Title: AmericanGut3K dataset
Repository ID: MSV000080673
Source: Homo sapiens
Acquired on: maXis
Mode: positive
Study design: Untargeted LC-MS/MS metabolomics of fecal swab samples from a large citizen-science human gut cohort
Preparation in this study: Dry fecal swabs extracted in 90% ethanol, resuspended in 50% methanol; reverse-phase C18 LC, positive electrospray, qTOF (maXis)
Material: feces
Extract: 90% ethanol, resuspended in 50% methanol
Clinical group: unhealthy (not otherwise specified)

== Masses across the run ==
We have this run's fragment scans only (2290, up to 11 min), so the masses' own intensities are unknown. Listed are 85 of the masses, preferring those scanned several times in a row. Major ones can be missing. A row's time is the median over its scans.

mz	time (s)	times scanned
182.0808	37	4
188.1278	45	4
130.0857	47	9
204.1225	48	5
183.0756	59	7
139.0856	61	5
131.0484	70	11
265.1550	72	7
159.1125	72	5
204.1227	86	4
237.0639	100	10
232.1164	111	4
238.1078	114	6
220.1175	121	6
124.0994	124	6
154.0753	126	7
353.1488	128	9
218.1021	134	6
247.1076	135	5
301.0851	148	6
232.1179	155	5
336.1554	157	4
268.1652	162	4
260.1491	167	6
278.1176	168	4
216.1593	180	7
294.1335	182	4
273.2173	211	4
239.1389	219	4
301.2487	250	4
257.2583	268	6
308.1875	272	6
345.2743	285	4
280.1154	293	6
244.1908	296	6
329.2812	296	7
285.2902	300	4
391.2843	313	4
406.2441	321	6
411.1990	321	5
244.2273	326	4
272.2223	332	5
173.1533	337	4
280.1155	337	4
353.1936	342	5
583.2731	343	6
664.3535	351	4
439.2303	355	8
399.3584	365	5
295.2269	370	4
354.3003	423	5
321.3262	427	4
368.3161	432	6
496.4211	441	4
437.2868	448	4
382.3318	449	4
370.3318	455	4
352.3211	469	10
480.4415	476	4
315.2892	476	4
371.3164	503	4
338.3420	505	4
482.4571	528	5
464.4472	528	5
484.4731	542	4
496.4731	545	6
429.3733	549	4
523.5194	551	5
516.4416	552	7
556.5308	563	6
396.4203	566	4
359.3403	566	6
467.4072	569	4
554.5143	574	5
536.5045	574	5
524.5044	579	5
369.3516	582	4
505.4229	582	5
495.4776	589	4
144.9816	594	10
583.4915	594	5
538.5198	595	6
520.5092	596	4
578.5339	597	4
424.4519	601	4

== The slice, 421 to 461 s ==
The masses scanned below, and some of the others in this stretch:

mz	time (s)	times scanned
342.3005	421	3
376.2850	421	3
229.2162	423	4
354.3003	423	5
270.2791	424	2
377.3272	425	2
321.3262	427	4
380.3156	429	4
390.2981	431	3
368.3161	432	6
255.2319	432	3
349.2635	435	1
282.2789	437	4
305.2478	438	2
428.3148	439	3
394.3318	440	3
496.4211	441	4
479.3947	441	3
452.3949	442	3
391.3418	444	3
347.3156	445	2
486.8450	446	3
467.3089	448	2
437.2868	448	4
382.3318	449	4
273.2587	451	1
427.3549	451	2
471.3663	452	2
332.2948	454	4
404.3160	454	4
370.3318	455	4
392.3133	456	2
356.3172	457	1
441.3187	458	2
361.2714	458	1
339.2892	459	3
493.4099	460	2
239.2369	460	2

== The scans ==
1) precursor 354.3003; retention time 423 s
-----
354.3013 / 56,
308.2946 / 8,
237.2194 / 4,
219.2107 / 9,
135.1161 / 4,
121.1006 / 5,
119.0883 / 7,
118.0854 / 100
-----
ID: Level 3: C21H39NO3 | [M+H]+ | FA 16:1 amide of valine or isomer. Class: N-acyl amide.
Annotated peaks: 118.0854 = C5H12NO2+ | 121.1006 = C9H13+ | 135.1161 = C10H15+ | 219.2107 = C16H27+ | 308.2946 = C20H38NO+ loss of CH2O2 | 354.3013 = precursor

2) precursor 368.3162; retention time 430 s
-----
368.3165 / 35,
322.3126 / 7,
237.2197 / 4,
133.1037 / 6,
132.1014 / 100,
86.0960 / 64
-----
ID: Lipid FA 16:1 amide of leucine (C22H41NO3, [M+H]+); chains and positions are not fixed. Estimated probability 0.93.
Annotated peaks: 86.0960 = C5H12N+ | 132.1014 = C6H14NO2+ | 237.2197 = C16H29O+ | 368.3165 = precursor

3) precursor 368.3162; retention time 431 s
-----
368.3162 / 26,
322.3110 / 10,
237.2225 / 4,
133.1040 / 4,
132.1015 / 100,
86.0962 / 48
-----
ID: FA 16:1 amide of leucine, C22H41NO3, [M+H]+ (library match).
Annotated peaks: 86.0962 = C5H12N+ | 132.1015 = C6H14NO2+ | 368.3162 = precursor

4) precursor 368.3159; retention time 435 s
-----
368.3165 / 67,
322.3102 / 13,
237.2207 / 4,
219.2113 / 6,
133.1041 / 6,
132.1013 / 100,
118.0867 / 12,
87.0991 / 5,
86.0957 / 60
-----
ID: Lipid FA 16:1 amide of leucine (C22H41NO3, [M+H]+); chains and positions are not fixed. Estimated probability 0.91.
Annotated peaks: 86.0957 = C5H12N+ | 118.0867 = C5H12NO2+ | 132.1013 = C6H14NO2+ | 237.2207 = C16H29O+ | 322.3102 = C21H40NO+ loss of CH2O2 | 368.3165 = precursor

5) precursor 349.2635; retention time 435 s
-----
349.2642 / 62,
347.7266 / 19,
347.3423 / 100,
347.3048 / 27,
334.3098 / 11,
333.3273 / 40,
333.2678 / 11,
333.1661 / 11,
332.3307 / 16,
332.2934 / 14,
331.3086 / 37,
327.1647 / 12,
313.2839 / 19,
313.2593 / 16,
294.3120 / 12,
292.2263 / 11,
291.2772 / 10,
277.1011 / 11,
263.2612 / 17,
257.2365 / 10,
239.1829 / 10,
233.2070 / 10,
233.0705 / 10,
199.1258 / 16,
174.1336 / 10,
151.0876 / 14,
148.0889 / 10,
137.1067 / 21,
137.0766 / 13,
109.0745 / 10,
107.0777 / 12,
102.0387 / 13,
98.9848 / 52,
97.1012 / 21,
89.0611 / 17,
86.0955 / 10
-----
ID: Neutral losses: C3H2O3 to 263.2612. Low-mass fragments fit 137.1067 C8H13N2+, 97.1012 C7H13+, 86.0955 C5H12N+.

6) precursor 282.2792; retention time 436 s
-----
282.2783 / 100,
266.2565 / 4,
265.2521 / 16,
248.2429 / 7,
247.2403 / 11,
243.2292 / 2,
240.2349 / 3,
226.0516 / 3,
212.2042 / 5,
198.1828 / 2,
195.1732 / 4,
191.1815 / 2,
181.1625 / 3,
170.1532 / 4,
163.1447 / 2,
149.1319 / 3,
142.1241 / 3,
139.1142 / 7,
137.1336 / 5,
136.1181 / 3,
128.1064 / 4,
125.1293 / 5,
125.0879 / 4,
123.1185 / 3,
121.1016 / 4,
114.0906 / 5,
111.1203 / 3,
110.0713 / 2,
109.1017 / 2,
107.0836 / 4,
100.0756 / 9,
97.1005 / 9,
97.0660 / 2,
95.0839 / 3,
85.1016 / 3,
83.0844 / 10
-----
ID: Lipid FA 18:1 amide (C18H35NO, [M+H]+); chains and positions are not fixed. Estimated probability 0.95.
Annotated peaks: 83.0844 = C6H11+ | 85.1016 = C6H13+ | 97.1005 = C7H13+ | 100.0756 = C5H10NO+ | 109.1017 = C8H13+ | 114.0906 = C6H12NO+ | 121.1016 = C9H13+ | 128.1064 = C7H14NO+ | 149.1319 = C11H17+ | 170.1532 = C10H20NO+ | 195.1732 = C13H23O+ loss of C5H13N | 247.2403 = C18H31+ loss of H2O + NH3 | 265.2521 = C18H33O+ loss of NH3 | 282.2783 = precursor

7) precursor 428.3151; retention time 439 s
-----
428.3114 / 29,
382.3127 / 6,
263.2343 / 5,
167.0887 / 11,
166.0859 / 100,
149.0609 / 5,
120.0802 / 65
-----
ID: [M+H]+ of FA 18:2 amide of phenylalanine, C27H41NO3; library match, given at the level the spectrum supports. Class: N-acyl amide.
Annotated peaks: 120.0802 = C8H10N+ | 166.0859 = C9H12NO2+ | 428.3114 = precursor

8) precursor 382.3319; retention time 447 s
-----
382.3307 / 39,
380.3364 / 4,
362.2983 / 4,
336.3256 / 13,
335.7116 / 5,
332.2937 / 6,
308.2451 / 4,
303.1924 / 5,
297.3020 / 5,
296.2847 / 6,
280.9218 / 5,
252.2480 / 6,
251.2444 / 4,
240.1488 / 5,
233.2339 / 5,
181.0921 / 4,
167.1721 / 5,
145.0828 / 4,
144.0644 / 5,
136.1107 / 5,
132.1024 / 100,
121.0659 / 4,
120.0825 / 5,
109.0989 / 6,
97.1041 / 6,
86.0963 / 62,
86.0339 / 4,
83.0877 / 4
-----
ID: C23H44NO3+; most likely C23H43NO3 as [M+H]+. No structure assigned. Estimated probability 0.98. Class: Carboxylic acids and derivatives.
Annotated peaks: 86.0963 = C5H12N+ | 132.1024 = C6H14NO2+ | 136.1107 = C9H14N+ | 144.0644 = C6H10NO3+ | 332.2937 = C22H38NO+ | 336.3256 = C22H42NO+ loss of CH2O2 | 382.3307 = precursor

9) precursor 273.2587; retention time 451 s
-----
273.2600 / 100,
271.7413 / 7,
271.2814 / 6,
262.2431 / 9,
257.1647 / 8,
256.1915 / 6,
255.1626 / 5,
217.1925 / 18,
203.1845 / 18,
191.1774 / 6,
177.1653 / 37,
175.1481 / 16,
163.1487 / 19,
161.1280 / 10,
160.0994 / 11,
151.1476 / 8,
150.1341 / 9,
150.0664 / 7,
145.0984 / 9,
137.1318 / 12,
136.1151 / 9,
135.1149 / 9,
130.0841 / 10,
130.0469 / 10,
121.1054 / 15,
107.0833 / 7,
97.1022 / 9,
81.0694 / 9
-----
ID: Low-mass fragments fit 151.1476 C11H19+, 137.1318 C10H17+, 81.0694 C6H9+.

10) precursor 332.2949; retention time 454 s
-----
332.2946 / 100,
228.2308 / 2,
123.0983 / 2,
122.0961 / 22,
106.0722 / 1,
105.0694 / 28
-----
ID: C22H38NO+; most likely C22H37NO as [M+H]+. No structure assigned. Estimated probability 0.98. Class: Fatty Acyls.
Annotated peaks: 105.0694 = C8H9+ | 122.0961 = C8H12N+ | 228.2308 = C14H30NO+ | 332.2946 = precursor

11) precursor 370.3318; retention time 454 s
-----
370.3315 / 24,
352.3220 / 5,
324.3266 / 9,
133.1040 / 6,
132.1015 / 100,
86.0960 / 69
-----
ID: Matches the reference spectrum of Leu-C16:0. Formula C22H43NO3, ion [M+H]+, structure CCCCCCCCCCCCCCCC(=O)NC(CC(C)C)C(=O)O. The spectrum does not place double bonds or branches.
Annotated peaks: 86.0960 = C5H12N+ | 132.1015 = C6H14NO2+ | 370.3315 = precursor

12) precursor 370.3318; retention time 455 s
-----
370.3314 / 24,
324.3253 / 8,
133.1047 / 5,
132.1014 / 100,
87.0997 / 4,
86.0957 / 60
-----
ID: C22H44NO3+; most likely C22H43NO3 as [M+H]+. No structure assigned. Estimated probability 0.98. Class: Carboxylic acids and derivatives.
Annotated peaks: 86.0957 = C5H12N+ | 132.1014 = C6H14NO2+ | 324.3253 = C21H42NO+ loss of CH2O2 | 370.3314 = precursor

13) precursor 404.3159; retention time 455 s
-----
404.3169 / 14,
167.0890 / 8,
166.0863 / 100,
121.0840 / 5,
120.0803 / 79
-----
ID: Neutral formula C25H41NO3 ([M+H]+); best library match Phe-C16:0, SMILES CCCCCCCCCCCCCCCC(=O)NC(Cc1ccccc1)C(=O)O. Ambiguous: FA 16:0 amide of phenylalanine fits too.
Annotated peaks: 120.0803 = C8H10N+ | 166.0863 = C9H12NO2+ | 404.3169 = precursor

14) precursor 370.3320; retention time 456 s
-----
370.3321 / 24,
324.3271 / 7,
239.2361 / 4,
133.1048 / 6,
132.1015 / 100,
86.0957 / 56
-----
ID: C22H44NO3+; most likely C22H43NO3 as [M+H]+. No structure assigned. Estimated probability 0.98.
Annotated peaks: 86.0957 = C5H12N+ | 132.1015 = C6H14NO2+ | 239.2361 = C16H31O+ | 370.3321 = precursor

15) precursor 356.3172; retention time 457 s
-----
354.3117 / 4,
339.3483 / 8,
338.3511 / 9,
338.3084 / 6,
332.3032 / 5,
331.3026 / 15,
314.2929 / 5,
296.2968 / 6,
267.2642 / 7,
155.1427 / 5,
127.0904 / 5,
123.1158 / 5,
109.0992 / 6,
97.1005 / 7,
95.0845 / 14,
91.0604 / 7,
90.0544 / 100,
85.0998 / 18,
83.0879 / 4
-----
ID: [M+H]+ of C21H41NO3; probably N-Stearoyl alanine, CCCCCCCCCCCCCCCCCC(=O)NC(C)C(=O)O or a near isomer. Estimated probability 0.74. Class: Carboxylic acids and derivatives.
Annotated peaks: 90.0544 = C3H8NO2+ | 95.0845 = C7H11+ | 97.1005 = C7H13+ | 123.1158 = C9H15+ | 155.1427 = C10H19O+
Chance of each structure for C21H41NO3 [M+H]+: N-Stearoyl alanine, CCCCCCCCCCCCCCCCCC(=O)NC(C)C(=O)O, p=0.45 | 2-[methyl(octadecanoyl)amino]acetic acid, CCCCCCCCCCCCCCCCCC(=O)N(C)CC(=O)O, p=0.04 | something else, p=0.51

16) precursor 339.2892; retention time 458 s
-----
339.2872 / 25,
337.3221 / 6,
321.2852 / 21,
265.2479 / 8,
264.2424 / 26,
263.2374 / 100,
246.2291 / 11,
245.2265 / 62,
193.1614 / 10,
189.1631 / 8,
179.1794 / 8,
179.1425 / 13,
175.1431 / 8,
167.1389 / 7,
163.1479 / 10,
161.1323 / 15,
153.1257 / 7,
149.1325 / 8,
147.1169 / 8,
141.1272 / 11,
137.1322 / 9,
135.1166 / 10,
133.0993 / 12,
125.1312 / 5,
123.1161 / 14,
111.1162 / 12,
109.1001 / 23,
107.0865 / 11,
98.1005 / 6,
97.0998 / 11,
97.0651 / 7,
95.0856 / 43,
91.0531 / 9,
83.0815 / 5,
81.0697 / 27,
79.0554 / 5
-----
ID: The ion is C21H39O3+. Estimated probability 1.00. Class: Fatty Acyls.
Annotated peaks: 81.0697 = C6H9+ | 91.0531 = C7H7+ | 95.0856 = C7H11+ | 97.0651 = C6H9O+ | 109.1001 = C8H13+ | 111.1162 = C8H15+ | 123.1161 = C9H15+ | 125.1312 = C9H17+ | 135.1166 = C10H15+ | 137.1322 = C10H17+ | 141.1272 = C9H17O+ | 147.1169 = C11H15+ | 149.1325 = C11H17+ | 161.1323 = C12H17+ | 163.1479 = C12H19+ | 179.1425 = C12H19O+ | 179.1794 = C13H23+ | 245.2265 = C18H29+ | 339.2872 = precursor

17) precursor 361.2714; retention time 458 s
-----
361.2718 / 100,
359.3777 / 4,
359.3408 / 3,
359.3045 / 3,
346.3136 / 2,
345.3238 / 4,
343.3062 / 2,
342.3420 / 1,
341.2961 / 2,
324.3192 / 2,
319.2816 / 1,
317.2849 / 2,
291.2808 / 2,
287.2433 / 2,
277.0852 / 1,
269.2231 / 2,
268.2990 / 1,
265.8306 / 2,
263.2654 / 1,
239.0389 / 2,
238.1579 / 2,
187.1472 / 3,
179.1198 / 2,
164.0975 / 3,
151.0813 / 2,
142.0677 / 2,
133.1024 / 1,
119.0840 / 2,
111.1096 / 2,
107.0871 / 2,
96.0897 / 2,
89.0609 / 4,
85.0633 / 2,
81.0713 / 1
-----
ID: The ion is C21H38NaO3+. Another ion of the same compound would help confirm this.

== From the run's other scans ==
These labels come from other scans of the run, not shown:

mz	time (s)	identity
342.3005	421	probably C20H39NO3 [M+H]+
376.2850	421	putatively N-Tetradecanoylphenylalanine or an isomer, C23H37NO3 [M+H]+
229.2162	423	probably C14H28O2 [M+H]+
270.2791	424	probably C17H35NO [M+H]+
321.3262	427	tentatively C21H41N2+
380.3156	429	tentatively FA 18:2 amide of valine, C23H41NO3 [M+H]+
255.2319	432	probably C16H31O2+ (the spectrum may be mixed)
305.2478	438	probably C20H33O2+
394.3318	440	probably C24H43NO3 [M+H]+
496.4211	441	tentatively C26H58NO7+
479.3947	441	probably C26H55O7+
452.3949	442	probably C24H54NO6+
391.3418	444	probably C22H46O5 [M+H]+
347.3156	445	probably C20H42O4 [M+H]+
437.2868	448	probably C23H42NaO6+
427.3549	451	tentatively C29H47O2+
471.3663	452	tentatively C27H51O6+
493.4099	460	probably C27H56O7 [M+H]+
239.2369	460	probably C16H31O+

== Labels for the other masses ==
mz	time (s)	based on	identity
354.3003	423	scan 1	tentatively FA 16:1 amide of valine or an isomer, C21H39NO3 [M+H]+
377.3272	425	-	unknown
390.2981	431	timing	probably [M+Na]+ of the molecule that gives 368.3161 (FA 16:1 amide of leucine)
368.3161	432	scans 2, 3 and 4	FA 16:1 amide of leucine, C22H41NO3 [M+H]+
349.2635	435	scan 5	unknown
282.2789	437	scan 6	FA 18:1 amide, C18H35NO [M+H]+, usually a lab contaminant
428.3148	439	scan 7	putatively FA 18:2 amide of phenylalanine, C27H41NO3 [M+H]+
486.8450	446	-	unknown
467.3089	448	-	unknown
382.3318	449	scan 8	probably C23H43NO3 [M+H]+
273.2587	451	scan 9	unknown
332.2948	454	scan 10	probably C22H37NO [M+H]+
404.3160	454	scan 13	putatively Phe-C16:0 or an isomer, C25H41NO3 [M+H]+
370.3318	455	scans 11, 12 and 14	putatively Leu-C16:0 or an isomer, C22H43NO3 [M+H]+
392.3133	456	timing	probably [M+Na]+ of the molecule that gives 370.3318 (putatively Leu-C16:0 or an isomer)
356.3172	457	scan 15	likely N-Stearoyl alanine or an isomer, C21H41NO3 [M+H]+
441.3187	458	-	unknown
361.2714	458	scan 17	probably C21H38NaO3+
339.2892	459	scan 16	C21H39O3+

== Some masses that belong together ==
- At 432 s, 2 masses probably come from one molecule, FA 16:1 amide of leucine (C22H41NO3): 368.3161 [M+H]+ and 390.2981 [M+Na]+.
- At 455 s, 2 masses probably come from one molecule, putatively Leu-C16:0 or an isomer (C22H43NO3): 370.3318 [M+H]+ and 392.3133 [M+Na]+.